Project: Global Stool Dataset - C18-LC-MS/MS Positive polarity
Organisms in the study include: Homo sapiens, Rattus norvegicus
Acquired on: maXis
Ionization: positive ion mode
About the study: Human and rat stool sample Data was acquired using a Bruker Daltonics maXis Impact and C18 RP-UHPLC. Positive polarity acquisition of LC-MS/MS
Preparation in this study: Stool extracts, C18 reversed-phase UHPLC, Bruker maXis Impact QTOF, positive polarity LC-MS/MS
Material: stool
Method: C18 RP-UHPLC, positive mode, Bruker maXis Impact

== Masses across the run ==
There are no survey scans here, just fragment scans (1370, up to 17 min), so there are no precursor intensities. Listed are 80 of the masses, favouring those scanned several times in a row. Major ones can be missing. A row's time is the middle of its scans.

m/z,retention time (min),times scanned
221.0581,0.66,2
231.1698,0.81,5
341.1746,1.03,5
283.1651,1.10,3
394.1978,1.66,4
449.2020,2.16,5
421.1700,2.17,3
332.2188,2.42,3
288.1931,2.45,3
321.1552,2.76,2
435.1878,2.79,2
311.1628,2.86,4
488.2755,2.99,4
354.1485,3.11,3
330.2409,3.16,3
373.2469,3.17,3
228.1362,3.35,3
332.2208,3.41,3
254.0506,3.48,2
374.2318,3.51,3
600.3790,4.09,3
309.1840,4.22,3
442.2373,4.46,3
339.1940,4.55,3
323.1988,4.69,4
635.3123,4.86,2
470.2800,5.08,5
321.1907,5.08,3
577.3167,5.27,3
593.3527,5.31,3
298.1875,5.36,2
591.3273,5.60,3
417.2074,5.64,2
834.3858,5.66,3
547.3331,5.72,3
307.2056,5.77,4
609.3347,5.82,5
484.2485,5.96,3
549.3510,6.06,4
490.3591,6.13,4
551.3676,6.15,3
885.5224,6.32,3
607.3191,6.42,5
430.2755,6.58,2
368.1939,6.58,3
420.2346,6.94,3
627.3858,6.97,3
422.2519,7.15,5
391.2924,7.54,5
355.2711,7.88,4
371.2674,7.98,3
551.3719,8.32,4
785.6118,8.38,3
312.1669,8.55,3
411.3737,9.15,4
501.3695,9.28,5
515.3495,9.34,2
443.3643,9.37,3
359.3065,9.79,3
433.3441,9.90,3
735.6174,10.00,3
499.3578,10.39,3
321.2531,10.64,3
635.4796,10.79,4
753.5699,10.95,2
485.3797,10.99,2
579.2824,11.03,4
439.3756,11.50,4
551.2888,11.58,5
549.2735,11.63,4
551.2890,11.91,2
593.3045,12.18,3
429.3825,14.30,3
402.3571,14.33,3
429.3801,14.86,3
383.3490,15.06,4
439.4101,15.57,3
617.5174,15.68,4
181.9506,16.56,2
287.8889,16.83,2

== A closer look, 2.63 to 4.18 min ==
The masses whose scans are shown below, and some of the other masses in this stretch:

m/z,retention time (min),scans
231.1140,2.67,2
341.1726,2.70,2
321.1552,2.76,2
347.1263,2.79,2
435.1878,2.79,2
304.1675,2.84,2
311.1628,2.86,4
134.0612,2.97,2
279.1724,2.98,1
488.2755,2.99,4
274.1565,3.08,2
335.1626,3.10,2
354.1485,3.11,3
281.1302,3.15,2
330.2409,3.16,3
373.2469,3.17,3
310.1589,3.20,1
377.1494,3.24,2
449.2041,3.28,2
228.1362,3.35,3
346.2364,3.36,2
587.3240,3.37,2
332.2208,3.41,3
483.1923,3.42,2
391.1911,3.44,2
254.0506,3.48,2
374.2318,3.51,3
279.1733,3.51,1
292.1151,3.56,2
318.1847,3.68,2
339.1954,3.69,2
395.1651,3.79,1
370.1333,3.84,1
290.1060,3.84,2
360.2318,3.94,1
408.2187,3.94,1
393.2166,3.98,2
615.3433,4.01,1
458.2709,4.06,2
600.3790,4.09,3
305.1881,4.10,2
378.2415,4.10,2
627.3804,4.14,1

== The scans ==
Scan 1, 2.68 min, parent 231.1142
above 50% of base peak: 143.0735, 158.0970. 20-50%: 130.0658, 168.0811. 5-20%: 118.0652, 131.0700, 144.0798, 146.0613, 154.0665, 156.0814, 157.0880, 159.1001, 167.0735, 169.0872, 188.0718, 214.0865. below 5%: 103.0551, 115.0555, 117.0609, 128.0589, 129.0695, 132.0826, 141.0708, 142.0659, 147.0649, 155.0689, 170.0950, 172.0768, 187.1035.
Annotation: Tetrahydroharman-3-carboxylic acid, C13H14N2O2, [M+H]+, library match (level 2). SMILES CC1NC(C(=O)O)Cc2c1[nH]c1ccccc21. (Alkaloids and derivatives > Harmala alkaloids).
Peaks:
- m/z 118.0652 C8H8N+ (C5H7NO2 lost)
- m/z 129.0695 C10H9+ (C3H6N2O2 lost)
- m/z 130.0658 C9H8N+ indolylmethyl (quinolinium)
- m/z 141.0708 C11H9+ (C2H6N2O2 lost)
- m/z 142.0659 C10H8N+ (C3H7NO2 lost)
- m/z 156.0814 C11H10N+ (C2H5NO2 lost)
- m/z 158.0970 C11H12N+ (C2H3NO2 lost)
- m/z 168.0811 C12H10N+ (CH5NO2 lost)

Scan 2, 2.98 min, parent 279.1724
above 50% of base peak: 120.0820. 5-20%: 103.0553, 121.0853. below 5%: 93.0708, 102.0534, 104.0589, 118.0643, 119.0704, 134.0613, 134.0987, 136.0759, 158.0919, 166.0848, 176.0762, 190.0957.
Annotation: Ion formula C15H23N2O3+; adduct and structure open. This scan alone may not settle the call.

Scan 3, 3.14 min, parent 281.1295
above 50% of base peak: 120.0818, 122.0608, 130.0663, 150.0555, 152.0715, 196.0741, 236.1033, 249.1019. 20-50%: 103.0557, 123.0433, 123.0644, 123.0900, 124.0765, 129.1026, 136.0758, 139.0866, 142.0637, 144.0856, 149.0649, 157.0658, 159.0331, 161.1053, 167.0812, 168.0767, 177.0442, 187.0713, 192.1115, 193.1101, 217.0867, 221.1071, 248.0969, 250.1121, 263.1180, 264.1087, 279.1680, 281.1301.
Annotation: Precursor loses H2O to 263.1180, CH4O to 249.1019, C2H4O2 to 221.1071. Low-mass fragments fit 122.0608 C7H8NO+, 120.0818 C8H10N+.

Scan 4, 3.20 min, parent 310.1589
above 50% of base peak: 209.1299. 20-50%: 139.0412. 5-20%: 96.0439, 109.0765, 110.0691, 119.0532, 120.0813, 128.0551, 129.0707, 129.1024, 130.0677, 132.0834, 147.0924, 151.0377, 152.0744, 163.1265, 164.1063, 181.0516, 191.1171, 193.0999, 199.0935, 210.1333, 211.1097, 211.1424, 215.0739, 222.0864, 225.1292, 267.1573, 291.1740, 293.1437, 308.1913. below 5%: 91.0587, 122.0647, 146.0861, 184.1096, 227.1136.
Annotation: Low-mass fragments fit 129.0707 C10H9+, 120.0813 C8H10N+, 109.0765 C6H9N2+.

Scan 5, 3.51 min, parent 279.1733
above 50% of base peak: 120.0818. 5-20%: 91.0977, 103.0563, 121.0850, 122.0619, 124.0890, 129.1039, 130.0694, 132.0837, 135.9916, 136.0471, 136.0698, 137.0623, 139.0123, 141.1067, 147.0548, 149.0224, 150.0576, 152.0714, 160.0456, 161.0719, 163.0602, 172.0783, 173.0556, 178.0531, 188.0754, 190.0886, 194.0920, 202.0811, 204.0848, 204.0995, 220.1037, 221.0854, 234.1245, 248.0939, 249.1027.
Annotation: Low-mass fragments fit 152.0714 C8H10NO2+. Tentative formulas, best first: C12H27N2O3S+ 0.27.

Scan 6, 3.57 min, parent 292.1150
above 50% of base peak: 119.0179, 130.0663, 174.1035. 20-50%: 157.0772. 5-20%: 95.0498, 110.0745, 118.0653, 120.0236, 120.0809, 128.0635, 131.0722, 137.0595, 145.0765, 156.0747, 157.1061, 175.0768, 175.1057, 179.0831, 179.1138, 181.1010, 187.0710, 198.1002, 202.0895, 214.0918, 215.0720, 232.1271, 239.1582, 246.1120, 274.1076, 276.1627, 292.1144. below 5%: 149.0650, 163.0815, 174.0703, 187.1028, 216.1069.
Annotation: Low-mass fragments fit 120.0809 C8H10N+, 118.0653 C8H8N+, 95.0498 C6H7O+.

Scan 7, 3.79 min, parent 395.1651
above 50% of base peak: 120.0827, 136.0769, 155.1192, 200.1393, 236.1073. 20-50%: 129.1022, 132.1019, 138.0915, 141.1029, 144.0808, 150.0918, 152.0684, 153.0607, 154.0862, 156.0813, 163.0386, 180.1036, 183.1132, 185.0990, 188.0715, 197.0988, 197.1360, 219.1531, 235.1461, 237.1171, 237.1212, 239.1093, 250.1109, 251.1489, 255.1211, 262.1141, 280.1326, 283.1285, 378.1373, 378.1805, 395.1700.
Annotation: Precursor loses NH3 to 378.1373. Low-mass fragments fit 156.0813 C11H10N+, 150.0918 C9H12NO+, 144.0808 C10H10N+, 141.1029 C7H13N2O+.

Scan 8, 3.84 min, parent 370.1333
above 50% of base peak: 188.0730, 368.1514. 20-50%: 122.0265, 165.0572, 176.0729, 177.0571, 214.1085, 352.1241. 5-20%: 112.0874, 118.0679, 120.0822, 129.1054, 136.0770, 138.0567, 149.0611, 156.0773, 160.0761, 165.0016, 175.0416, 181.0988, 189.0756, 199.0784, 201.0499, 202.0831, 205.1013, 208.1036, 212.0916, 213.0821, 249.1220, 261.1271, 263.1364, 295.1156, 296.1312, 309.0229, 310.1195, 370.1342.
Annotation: Precursor loses H2O to 352.1241, C2H2O3 to 296.1312.

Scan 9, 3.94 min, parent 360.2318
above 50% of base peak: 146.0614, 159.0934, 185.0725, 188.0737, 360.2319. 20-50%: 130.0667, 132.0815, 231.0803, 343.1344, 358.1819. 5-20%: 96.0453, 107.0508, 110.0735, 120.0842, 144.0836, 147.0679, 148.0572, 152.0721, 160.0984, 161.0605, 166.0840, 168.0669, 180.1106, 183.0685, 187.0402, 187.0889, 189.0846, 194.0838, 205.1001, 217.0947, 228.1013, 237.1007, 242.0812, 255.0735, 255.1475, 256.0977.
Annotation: Low-mass fragments fit 132.0815 C9H10N+, 96.0453 C5H6NO+.

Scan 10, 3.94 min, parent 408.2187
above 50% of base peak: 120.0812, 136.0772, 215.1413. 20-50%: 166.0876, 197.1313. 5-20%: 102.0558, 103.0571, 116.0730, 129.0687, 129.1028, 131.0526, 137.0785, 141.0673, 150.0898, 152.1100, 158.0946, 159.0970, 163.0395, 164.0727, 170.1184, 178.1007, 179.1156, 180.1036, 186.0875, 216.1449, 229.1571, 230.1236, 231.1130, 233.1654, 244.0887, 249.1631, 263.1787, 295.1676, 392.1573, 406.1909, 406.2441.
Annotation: Low-mass fragments fit 170.1184 C9H16NO2+, 129.1028 C6H13N2O+, 120.0812 C8H10N+, 102.0558 C4H8NO2+.

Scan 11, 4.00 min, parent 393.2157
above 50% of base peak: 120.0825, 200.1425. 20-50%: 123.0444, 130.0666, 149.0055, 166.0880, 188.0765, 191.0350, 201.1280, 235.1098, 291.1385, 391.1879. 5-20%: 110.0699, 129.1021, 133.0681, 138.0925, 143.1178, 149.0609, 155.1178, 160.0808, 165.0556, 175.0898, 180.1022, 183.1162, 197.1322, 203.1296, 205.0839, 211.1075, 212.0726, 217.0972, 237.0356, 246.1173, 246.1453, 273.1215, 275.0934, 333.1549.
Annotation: Best ion formula, uncertain: C19H29N4O5+. This scan alone may not settle the call.
Peaks:
- m/z 110.0699 C5H8N3+
- m/z 123.0444 C7H7O2+
- m/z 129.1021 C6H13N2O+
- m/z 143.1178 C7H15N2O+
- m/z 155.1178 C8H15N2O+
- m/z 165.0556 C9H9O3+
- m/z 180.1022 C10H14NO2+
- m/z 183.1162 C14H15+
- m/z 197.1322 C15H17+ (C4H12N4O5 lost)
- m/z 200.1425 C14H18N+ (C5H11N3O5 lost)
- m/z 201.1280 C14H17O+ (C5H12N4O4 lost)
- m/z 203.1296 C11H15N4+ (C8H14O5 lost)
- m/z 211.1075 C10H15N2O3+ (C9H14N2O2 lost)
- m/z 217.0972 C12H13N2O2+ (C7H16N2O3 lost)
- m/z 235.1098 C17H15O+
- m/z 246.1453 C10H20N3O4+ (C9H9NO lost)
- m/z 273.1215 C15H17N2O3+ (C4H12N2O2 lost)
- m/z 333.1549 C16H21N4O4+ (C3H8O lost)

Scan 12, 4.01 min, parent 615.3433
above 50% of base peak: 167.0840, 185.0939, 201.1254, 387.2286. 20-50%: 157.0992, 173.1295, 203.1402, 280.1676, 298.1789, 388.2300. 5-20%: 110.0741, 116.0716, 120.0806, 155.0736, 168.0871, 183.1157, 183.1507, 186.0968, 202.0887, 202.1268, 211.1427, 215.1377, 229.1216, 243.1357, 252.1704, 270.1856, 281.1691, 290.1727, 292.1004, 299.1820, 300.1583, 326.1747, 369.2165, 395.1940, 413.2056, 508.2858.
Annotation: Low-mass fragments fit 120.0806 C8H10N+, 116.0716 C5H10NO2+.

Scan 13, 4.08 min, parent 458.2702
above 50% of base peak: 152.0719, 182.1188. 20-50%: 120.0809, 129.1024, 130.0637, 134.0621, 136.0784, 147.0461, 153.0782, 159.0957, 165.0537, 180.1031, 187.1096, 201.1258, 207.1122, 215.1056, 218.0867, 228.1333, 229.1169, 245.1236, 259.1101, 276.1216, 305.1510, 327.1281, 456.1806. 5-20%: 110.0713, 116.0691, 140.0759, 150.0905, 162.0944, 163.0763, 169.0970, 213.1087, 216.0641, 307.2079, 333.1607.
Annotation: Low-mass fragments fit 120.0809 C8H10N+, 116.0691 C5H10NO2+.

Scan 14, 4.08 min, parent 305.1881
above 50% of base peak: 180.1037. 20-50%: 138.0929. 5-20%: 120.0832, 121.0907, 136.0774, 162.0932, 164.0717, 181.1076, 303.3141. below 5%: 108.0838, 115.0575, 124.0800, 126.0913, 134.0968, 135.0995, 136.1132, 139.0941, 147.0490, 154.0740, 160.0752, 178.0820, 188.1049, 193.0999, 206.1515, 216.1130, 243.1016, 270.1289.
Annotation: Best ion formula, uncertain: C17H25N2O3+. This scan alone may not settle the call.

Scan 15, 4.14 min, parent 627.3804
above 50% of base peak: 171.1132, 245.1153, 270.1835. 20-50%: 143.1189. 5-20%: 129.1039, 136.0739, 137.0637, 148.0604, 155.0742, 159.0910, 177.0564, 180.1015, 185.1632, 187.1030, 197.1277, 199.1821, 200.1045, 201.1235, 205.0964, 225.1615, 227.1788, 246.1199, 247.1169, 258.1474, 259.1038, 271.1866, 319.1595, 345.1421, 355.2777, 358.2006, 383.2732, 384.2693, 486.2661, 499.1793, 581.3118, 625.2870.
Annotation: Low-mass fragments fit 159.0910 C10H11N2+, 143.1189 C7H15N2O+.

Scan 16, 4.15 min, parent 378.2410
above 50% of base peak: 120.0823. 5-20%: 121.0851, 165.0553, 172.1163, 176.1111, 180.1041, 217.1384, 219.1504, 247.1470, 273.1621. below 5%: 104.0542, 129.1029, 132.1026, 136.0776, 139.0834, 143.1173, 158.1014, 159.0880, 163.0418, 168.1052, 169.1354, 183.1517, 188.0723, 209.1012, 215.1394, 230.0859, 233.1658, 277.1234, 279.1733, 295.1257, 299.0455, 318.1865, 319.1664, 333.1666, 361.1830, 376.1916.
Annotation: Best ion formula, uncertain: C20H32N3O4+. Some main peaks are unassigned, so the spectrum may be mixed.

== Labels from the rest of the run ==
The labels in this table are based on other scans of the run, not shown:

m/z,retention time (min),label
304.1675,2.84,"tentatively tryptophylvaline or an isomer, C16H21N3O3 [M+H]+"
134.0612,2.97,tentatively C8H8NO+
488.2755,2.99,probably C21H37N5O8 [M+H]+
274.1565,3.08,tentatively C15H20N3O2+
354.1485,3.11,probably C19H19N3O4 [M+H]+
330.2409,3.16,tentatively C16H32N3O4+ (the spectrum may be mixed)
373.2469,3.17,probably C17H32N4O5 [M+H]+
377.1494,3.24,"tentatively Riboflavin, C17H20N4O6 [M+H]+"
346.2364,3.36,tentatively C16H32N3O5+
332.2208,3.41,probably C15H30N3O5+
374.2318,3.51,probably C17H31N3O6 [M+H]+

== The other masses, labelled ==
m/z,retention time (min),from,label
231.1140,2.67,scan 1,"putatively Tetrahydroharman-3-carboxylic acid, C13H14N2O2 [M+H]+"
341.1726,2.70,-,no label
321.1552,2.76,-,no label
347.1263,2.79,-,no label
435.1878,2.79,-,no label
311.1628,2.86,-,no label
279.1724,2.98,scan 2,probably C15H23N2O3+
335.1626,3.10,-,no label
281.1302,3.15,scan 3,no label
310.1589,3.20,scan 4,no label
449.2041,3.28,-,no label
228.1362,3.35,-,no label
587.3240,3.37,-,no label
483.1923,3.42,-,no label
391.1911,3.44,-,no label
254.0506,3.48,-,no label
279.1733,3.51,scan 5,no label
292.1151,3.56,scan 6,no label
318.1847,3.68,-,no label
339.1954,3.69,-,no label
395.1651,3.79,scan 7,no label
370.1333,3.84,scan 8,no label
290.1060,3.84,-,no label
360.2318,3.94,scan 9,no label
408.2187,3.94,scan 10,no label
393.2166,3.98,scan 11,tentatively C19H29N4O5+
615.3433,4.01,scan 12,no label
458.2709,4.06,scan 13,no label
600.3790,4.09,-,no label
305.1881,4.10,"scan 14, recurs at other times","tentatively C17H25N2O3+ (perhaps background, or a peak's tail)"
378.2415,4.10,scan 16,tentatively C20H32N3O4+ (the spectrum may be mixed)
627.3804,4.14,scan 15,no label